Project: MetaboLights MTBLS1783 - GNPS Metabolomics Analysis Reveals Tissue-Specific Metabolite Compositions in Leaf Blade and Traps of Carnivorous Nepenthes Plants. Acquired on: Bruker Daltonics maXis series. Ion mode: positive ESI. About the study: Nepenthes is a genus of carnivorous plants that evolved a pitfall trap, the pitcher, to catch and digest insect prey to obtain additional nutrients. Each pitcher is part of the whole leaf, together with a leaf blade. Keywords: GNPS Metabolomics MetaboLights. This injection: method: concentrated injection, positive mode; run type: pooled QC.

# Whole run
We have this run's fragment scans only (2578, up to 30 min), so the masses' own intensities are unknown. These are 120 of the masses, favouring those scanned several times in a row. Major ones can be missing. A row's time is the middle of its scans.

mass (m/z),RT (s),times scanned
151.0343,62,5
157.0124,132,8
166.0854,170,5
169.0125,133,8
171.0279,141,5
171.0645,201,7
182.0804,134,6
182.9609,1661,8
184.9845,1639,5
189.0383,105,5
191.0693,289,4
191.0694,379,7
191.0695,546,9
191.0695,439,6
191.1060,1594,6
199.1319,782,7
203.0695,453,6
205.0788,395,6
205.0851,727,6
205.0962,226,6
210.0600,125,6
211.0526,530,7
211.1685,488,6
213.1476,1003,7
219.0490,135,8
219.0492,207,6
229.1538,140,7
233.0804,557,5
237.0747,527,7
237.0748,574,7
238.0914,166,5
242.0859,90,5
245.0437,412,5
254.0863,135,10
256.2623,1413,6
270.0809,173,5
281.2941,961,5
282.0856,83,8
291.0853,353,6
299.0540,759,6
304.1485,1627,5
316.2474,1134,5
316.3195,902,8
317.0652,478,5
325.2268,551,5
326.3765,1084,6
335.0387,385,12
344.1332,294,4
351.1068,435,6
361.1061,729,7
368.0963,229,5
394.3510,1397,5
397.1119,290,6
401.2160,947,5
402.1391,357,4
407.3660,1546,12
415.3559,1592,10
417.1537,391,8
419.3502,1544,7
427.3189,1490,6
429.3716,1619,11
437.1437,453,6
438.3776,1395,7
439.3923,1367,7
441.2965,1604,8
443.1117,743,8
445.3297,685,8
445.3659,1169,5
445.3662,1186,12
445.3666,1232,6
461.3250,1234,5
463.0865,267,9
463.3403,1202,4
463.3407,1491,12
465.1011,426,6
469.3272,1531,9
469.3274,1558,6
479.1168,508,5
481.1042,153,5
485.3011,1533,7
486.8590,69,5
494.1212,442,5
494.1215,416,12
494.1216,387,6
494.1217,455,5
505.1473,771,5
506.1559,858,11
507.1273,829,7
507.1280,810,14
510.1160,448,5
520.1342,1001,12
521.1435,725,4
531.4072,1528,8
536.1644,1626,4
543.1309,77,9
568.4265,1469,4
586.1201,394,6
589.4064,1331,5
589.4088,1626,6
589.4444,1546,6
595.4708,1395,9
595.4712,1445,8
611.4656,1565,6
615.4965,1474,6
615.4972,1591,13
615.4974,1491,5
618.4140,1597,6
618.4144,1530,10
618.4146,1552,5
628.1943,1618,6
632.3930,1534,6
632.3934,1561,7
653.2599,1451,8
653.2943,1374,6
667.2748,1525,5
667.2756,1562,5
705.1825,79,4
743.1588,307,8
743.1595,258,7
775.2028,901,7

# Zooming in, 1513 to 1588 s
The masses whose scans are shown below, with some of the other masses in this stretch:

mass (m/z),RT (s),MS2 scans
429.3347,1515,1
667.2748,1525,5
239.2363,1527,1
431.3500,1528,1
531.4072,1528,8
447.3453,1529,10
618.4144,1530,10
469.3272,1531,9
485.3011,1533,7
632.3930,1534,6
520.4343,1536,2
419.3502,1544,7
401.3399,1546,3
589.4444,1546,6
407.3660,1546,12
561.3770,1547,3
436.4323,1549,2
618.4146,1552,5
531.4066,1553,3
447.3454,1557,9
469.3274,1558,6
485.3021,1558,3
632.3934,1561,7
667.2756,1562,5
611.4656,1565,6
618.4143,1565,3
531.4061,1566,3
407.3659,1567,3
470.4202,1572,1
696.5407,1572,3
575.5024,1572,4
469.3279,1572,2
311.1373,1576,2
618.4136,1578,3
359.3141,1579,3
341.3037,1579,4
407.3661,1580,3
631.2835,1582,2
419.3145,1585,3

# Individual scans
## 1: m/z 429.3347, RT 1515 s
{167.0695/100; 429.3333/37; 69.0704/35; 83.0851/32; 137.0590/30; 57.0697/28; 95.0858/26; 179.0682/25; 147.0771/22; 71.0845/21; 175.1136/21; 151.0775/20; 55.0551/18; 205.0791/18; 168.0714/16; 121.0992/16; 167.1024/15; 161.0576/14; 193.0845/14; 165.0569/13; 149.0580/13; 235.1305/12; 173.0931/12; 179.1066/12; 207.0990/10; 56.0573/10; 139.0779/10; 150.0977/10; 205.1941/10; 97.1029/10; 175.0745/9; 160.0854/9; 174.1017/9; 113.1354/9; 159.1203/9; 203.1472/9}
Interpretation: Composition C28H45O3+; not identified further.
Peaks: 57.0697 = C4H9+; 69.0704 = C5H9+; 71.0845 = C5H11+; 83.0851 = C6H11+; 95.0858 = C7H11+; 137.0590 = C8H9O2+; 167.0695 = C9H11O3+; 175.0745 = C11H11O2+; 179.1066 = C11H15O2+; 205.1941 = C15H25+; 429.3333 = precursor

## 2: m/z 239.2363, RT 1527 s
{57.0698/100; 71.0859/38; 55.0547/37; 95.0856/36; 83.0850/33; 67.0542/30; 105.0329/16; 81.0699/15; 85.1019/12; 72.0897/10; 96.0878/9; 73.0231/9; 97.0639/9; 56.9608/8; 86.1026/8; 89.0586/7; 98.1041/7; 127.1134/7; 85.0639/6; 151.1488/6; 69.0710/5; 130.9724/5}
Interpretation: Composition C16H31O+; not identified further. Likely class: Fatty Acyls.
Peaks: 55.0547 = C4H7+; 57.0698 = C4H9+; 67.0542 = C5H7+; 71.0859 = C5H11+; 81.0699 = C6H9+; 83.0850 = C6H11+; 85.0639 = C5H9O+; 85.1019 = C6H13+; 95.0856 = C7H11+; 97.0639 = C6H9O+; 151.1488 = C11H19+

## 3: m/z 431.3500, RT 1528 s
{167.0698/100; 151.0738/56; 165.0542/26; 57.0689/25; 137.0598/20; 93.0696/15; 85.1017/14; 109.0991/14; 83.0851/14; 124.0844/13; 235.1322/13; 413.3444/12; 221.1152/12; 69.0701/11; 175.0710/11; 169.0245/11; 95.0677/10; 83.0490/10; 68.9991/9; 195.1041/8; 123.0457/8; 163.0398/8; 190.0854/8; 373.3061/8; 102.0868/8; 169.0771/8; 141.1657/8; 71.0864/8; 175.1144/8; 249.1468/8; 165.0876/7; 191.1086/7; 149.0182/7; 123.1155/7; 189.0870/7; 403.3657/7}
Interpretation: Composition C28H47O3+; not identified further.
Peaks: 57.0689 = C4H9+; 69.0701 = C5H9+; 83.0490 = C5H7O+; 83.0851 = C6H11+; 85.1017 = C6H13+; 93.0696 = C7H9+; 137.0598 = C8H9O2+; 165.0542 = C9H9O3+; 167.0698 = C9H11O3+; 235.1322 = C14H19O3+

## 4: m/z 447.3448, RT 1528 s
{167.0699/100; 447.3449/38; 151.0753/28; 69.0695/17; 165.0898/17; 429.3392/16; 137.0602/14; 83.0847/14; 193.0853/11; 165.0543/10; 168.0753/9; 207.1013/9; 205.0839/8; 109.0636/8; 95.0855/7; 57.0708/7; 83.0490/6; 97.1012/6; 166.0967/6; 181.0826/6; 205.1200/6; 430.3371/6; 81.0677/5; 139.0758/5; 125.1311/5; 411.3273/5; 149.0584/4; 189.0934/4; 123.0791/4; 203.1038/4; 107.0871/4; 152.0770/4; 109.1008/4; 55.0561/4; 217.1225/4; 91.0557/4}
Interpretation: Composition C28H47O4+; not identified further.
Peaks: 69.0695 = C5H9+; 83.0490 = C5H7O+; 83.0847 = C6H11+; 95.0855 = C7H11+; 97.1012 = C7H13+; 109.1008 = C8H13+; 137.0602 = C8H9O2+; 139.0758 = C8H11O2+; 149.0584 = C9H9O2+; 151.0753 = C9H11O2+; 165.0543 = C9H9O3+; 165.0898 = C10H13O2+; 167.0699 = C9H11O3+; 193.0853 = C11H13O3+; 207.1013 = C12H15O3+; 447.3449 = precursor

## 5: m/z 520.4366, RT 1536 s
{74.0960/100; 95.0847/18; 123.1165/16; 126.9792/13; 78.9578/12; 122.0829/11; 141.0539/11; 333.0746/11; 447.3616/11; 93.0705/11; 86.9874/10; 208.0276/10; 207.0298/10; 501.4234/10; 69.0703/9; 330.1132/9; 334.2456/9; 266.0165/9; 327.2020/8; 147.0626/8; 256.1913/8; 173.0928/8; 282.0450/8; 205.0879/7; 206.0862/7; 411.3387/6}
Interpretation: Low-mass fragments fit 141.0539 C7H9O3+, 123.1165 C9H15+, 74.0960 C4H12N+, 69.0703 C5H9+. Formula candidates: C29H62NO4S+, score 0.14. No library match.

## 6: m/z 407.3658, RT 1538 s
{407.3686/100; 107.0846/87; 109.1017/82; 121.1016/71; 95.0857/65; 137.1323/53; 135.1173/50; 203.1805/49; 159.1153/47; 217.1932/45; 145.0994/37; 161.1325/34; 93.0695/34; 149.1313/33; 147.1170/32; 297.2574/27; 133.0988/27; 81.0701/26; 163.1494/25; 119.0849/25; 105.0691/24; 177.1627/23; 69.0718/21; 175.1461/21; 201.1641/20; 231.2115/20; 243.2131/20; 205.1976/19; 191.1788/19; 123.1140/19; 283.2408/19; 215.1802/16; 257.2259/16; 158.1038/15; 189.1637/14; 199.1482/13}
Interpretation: Composition C30H47+; not identified further.
Peaks: 81.0701 = C6H9+; 93.0695 = C7H9+; 95.0857 = C7H11+; 105.0691 = C8H9+; 107.0846 = C8H11+; 109.1017 = C8H13+; 119.0849 = C9H11+; 121.1016 = C9H13+; 135.1173 = C10H15+; 137.1323 = C10H17+; 147.1170 = C11H15+; 149.1313 = C11H17+; 161.1325 = C12H17+; 177.1627 = C13H21+; 189.1637 = C14H21+; 191.1788 = C14H23+; 199.1482 = C15H19+; 201.1641 = C15H21+; 257.2259 = C19H29+; 283.2408 = C21H31+; 297.2574 = C22H33+; 407.3686 = precursor

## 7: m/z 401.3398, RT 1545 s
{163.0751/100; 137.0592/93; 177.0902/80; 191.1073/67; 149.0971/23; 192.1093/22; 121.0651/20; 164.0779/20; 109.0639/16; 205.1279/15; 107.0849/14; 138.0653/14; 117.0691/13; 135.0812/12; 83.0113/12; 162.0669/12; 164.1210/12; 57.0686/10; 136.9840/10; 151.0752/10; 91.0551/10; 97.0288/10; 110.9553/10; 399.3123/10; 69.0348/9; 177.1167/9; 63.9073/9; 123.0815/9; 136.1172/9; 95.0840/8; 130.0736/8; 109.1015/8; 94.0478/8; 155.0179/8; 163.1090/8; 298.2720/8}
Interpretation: Composition C27H45O2+; not identified further.
Peaks: 97.0288 = C5H5O2+; 107.0849 = C8H11+; 109.0639 = C7H9O+; 109.1015 = C8H13+; 117.0691 = C9H9+; 121.0651 = C8H9O+; 137.0592 = C8H9O2+; 151.0752 = C9H11O2+; 162.0669 = C10H10O2+•; 163.0751 = C10H11O2+; 177.0902 = C11H13O2+; 191.1073 = C12H15O2+

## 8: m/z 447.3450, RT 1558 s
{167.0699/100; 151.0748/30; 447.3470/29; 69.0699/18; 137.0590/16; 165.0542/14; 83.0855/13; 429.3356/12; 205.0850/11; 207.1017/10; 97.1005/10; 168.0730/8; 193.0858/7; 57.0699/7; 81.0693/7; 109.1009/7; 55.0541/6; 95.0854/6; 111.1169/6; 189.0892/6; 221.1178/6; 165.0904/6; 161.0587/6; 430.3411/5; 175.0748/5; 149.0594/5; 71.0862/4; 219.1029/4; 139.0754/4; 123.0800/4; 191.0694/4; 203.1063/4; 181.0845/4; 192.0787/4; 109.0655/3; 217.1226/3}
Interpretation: Composition C28H47O4+; not identified further.
Peaks: 55.0541 = C4H7+; 57.0699 = C4H9+; 69.0699 = C5H9+; 71.0862 = C5H11+; 81.0693 = C6H9+; 83.0855 = C6H11+; 95.0854 = C7H11+; 97.1005 = C7H13+; 109.1009 = C8H13+; 111.1169 = C8H15+; 123.0800 = C8H11O+; 137.0590 = C8H9O2+; 139.0754 = C8H11O2+; 149.0594 = C9H9O2+; 151.0748 = C9H11O2+; 161.0587 = C10H9O2+; 165.0542 = C9H9O3+; 165.0904 = C10H13O2+; 167.0699 = C9H11O3+; 175.0748 = C11H11O2+; 193.0858 = C11H13O3+; 205.0850 = C12H13O3+; 207.1017 = C12H15O3+; 429.3356 = C28H45O3+; 447.3470 = precursor

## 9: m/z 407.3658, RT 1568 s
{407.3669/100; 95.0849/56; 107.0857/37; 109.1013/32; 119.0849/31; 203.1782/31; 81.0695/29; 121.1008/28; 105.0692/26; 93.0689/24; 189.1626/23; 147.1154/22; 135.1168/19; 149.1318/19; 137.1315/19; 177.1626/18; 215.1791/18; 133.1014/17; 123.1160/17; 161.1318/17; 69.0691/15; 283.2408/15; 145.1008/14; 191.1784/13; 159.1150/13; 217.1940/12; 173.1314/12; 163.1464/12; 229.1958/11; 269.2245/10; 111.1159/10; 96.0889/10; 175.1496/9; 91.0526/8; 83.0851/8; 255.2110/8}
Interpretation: Composition C30H47+; not identified further.
Peaks: 69.0691 = C5H9+; 81.0695 = C6H9+; 83.0851 = C6H11+; 93.0689 = C7H9+; 95.0849 = C7H11+; 105.0692 = C8H9+; 107.0857 = C8H11+; 109.1013 = C8H13+; 111.1159 = C8H15+; 119.0849 = C9H11+; 121.1008 = C9H13+; 123.1160 = C9H15+; 133.1014 = C10H13+; 135.1168 = C10H15+; 137.1315 = C10H17+; 145.1008 = C11H13+; 149.1318 = C11H17+; 161.1318 = C12H17+; 173.1314 = C13H17+; 177.1626 = C13H21+; 189.1626 = C14H21+; 191.1784 = C14H23+; 203.1782 = C15H23+; 215.1791 = C16H23+; 217.1940 = C16H25+; 255.2110 = C19H27+; 283.2408 = C21H31+; 407.3669 = precursor

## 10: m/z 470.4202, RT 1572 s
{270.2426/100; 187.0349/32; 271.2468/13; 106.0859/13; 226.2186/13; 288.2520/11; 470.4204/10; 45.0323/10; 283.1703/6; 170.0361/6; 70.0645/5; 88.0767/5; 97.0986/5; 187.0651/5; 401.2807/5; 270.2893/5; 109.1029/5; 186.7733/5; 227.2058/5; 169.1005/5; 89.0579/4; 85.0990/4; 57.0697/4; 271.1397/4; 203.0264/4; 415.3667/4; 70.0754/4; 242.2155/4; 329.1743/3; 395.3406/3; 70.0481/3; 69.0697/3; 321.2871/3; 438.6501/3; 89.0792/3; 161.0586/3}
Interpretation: Composition C28H56NO4+; not identified further. A better scan would help confirm this.
Peaks: 57.0697 = C4H9+; 70.0645 = C4H8N+; 106.0859 = C4H12NO2+; 169.1005 = C13H13+; 270.2426 = C16H32NO2+; 288.2520 = C16H34NO3+; 470.4204 = precursor

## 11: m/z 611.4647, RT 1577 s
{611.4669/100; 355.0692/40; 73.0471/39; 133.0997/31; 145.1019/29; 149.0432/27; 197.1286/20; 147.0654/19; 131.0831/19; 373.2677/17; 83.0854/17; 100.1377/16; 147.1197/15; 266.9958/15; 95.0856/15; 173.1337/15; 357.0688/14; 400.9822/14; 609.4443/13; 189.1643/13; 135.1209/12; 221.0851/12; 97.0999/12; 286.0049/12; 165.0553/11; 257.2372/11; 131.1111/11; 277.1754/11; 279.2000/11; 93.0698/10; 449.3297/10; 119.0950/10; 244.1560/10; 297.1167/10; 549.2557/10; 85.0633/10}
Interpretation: Best ion formula, uncertain: C39H63O5+. Much of the strong signal is not assigned to this ion.

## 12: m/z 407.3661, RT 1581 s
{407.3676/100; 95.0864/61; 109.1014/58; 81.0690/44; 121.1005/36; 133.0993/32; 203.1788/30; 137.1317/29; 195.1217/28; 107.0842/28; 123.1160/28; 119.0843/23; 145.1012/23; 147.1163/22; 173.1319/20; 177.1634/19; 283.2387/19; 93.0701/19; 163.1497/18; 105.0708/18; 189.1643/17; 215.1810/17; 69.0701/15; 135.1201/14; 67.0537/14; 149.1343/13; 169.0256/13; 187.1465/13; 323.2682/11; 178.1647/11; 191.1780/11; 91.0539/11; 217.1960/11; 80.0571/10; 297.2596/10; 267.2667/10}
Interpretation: Composition C30H47+; not identified further.

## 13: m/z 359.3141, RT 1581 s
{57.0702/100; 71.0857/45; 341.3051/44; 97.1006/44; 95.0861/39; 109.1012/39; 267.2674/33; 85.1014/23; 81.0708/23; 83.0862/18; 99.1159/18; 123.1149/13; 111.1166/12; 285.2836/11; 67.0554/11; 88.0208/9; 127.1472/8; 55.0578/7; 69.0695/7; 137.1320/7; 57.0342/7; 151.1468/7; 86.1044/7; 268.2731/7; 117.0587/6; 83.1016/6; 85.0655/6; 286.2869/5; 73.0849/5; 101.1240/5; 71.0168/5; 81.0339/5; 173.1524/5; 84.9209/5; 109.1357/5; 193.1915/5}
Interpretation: [M+H]+ of C21H42O4. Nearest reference: MG 18:0; the fit is partial. Branching and the place of the chain on the backbone are not determined. Class: monoacylglycerol.
Peaks: 57.0342 = C3H5O+; 57.0702 = C4H9+; 69.0695 = C5H9+; 71.0857 = C5H11+; 83.0862 = C6H11+; 85.0655 = C5H9O+; 85.1014 = C6H13+; 95.0861 = C7H11+; 97.1006 = C7H13+; 99.1159 = C7H15+; 109.1012 = C8H13+; 111.1166 = C8H15+; 137.1320 = C10H17+; 267.2674 = C18H35O+; 341.3051 = C21H41O3+

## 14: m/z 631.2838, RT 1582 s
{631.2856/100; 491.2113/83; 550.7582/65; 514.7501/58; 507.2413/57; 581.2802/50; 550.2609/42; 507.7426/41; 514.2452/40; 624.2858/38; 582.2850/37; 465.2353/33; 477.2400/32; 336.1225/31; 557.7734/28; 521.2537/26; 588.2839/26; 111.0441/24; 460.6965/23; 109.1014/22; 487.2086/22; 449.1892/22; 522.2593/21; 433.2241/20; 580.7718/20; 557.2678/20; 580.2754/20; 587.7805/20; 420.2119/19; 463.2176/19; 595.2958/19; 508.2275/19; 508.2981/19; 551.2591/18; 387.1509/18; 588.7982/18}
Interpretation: Low-mass fragments fit 111.0441 C6H7O2+, 109.1014 C8H13+. No confident formula. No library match.

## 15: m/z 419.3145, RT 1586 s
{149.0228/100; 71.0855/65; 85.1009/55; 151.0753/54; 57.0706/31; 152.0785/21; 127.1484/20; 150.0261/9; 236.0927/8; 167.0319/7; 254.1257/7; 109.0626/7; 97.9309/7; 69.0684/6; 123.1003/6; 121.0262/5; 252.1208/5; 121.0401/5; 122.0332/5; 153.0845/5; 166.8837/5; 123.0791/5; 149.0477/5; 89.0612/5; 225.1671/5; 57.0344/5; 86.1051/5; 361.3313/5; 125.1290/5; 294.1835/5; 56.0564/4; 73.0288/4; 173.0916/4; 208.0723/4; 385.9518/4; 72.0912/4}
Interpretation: Likely formula C26H42O4 ([M+H]+, ion C26H43O4+). Likely class: Benzene and substituted derivatives.
Peaks: 57.0344 = C3H5O+; 57.0706 = C4H9+; 71.0855 = C5H11+; 73.0288 = C3H5O2+; 85.1009 = C6H13+; 127.1484 = C9H19+; 149.0228 = C8H5O3+; 151.0753 = C9H11O2+
Candidates for C26H42O4 [M+H]+, with the chance of each: Maxacalcitol, C=C1C(=CC=C2CCCC3(C)C2CCC3C(C)OCCC(C)(C)O)CC(O)CC1O: 0.10; Diisononyl phthalate, CC(C)CCCCCCOC(=O)c1ccccc1C(=O)OCCCCCCC(C)C: 0.06; bis(4,5-dimethylheptyl) benzene-1,2-dicarboxylate, CCC(C)C(C)CCCOC(=O)c1ccccc1C(=O)OCCCC(C)C(C)CC: 0.05; Octyl decyl phthalate, CCCCCCCCCCOC(=O)c1ccccc1C(=O)OCCCCCCCC: 0.04; bis(4,5,5-trimethylhexyl) benzene-1,2-dicarboxylate, CC(CCCOC(=O)c1ccccc1C(=O)OCCCC(C)C(C)(C)C)C(C)(C)C: 0.04; none of these: 0.71

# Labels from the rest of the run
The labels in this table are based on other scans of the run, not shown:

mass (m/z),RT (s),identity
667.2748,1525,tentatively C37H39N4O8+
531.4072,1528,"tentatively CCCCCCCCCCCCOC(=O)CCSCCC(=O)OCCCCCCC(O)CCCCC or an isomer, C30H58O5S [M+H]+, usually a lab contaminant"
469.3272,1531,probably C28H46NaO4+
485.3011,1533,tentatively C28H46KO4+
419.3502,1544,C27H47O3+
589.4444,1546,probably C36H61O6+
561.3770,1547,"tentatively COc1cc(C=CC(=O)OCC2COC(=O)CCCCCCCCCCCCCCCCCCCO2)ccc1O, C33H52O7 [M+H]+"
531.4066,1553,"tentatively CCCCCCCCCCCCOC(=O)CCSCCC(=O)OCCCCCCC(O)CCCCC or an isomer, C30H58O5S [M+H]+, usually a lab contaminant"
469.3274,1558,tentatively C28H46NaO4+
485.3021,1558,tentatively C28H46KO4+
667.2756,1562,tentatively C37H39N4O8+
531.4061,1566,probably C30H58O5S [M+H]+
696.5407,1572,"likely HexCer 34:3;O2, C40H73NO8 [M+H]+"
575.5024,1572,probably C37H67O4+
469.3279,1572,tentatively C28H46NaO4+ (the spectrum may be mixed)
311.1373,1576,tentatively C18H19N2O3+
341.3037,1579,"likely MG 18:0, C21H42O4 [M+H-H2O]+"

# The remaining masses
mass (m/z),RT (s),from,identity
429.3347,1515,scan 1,C28H45O3+
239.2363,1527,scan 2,C16H31O+
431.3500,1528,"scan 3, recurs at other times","C28H47O3+ (perhaps background, or a peak's tail)"
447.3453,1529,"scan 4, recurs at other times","C28H47O4+ (perhaps background, or a peak's tail)"
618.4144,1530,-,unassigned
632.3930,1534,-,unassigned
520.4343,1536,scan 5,unassigned
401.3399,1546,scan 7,C27H45O2+
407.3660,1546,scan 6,C30H47+
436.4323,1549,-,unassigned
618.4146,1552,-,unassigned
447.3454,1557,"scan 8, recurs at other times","C28H47O4+ (perhaps background, or a peak's tail)"
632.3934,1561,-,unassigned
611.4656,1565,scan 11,tentatively C39H63O5+ (the spectrum may be mixed)
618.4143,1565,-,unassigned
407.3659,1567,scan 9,C30H47+
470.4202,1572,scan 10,probably C28H56NO4+
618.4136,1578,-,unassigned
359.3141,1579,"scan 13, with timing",probably [M+H]+ of the molecule that gives 341.3037 (likely MG 18:0)
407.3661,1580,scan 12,probably C30H47+
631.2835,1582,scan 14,unassigned
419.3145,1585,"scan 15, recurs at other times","probably C26H42O4 [M+H]+ (perhaps background, or a peak's tail)"

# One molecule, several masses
- At 1579 s, 2 masses probably come from one molecule, likely MG 18:0 (C21H42O4): 341.3037 [M+H-H2O]+ and 359.3141 [M+H]+.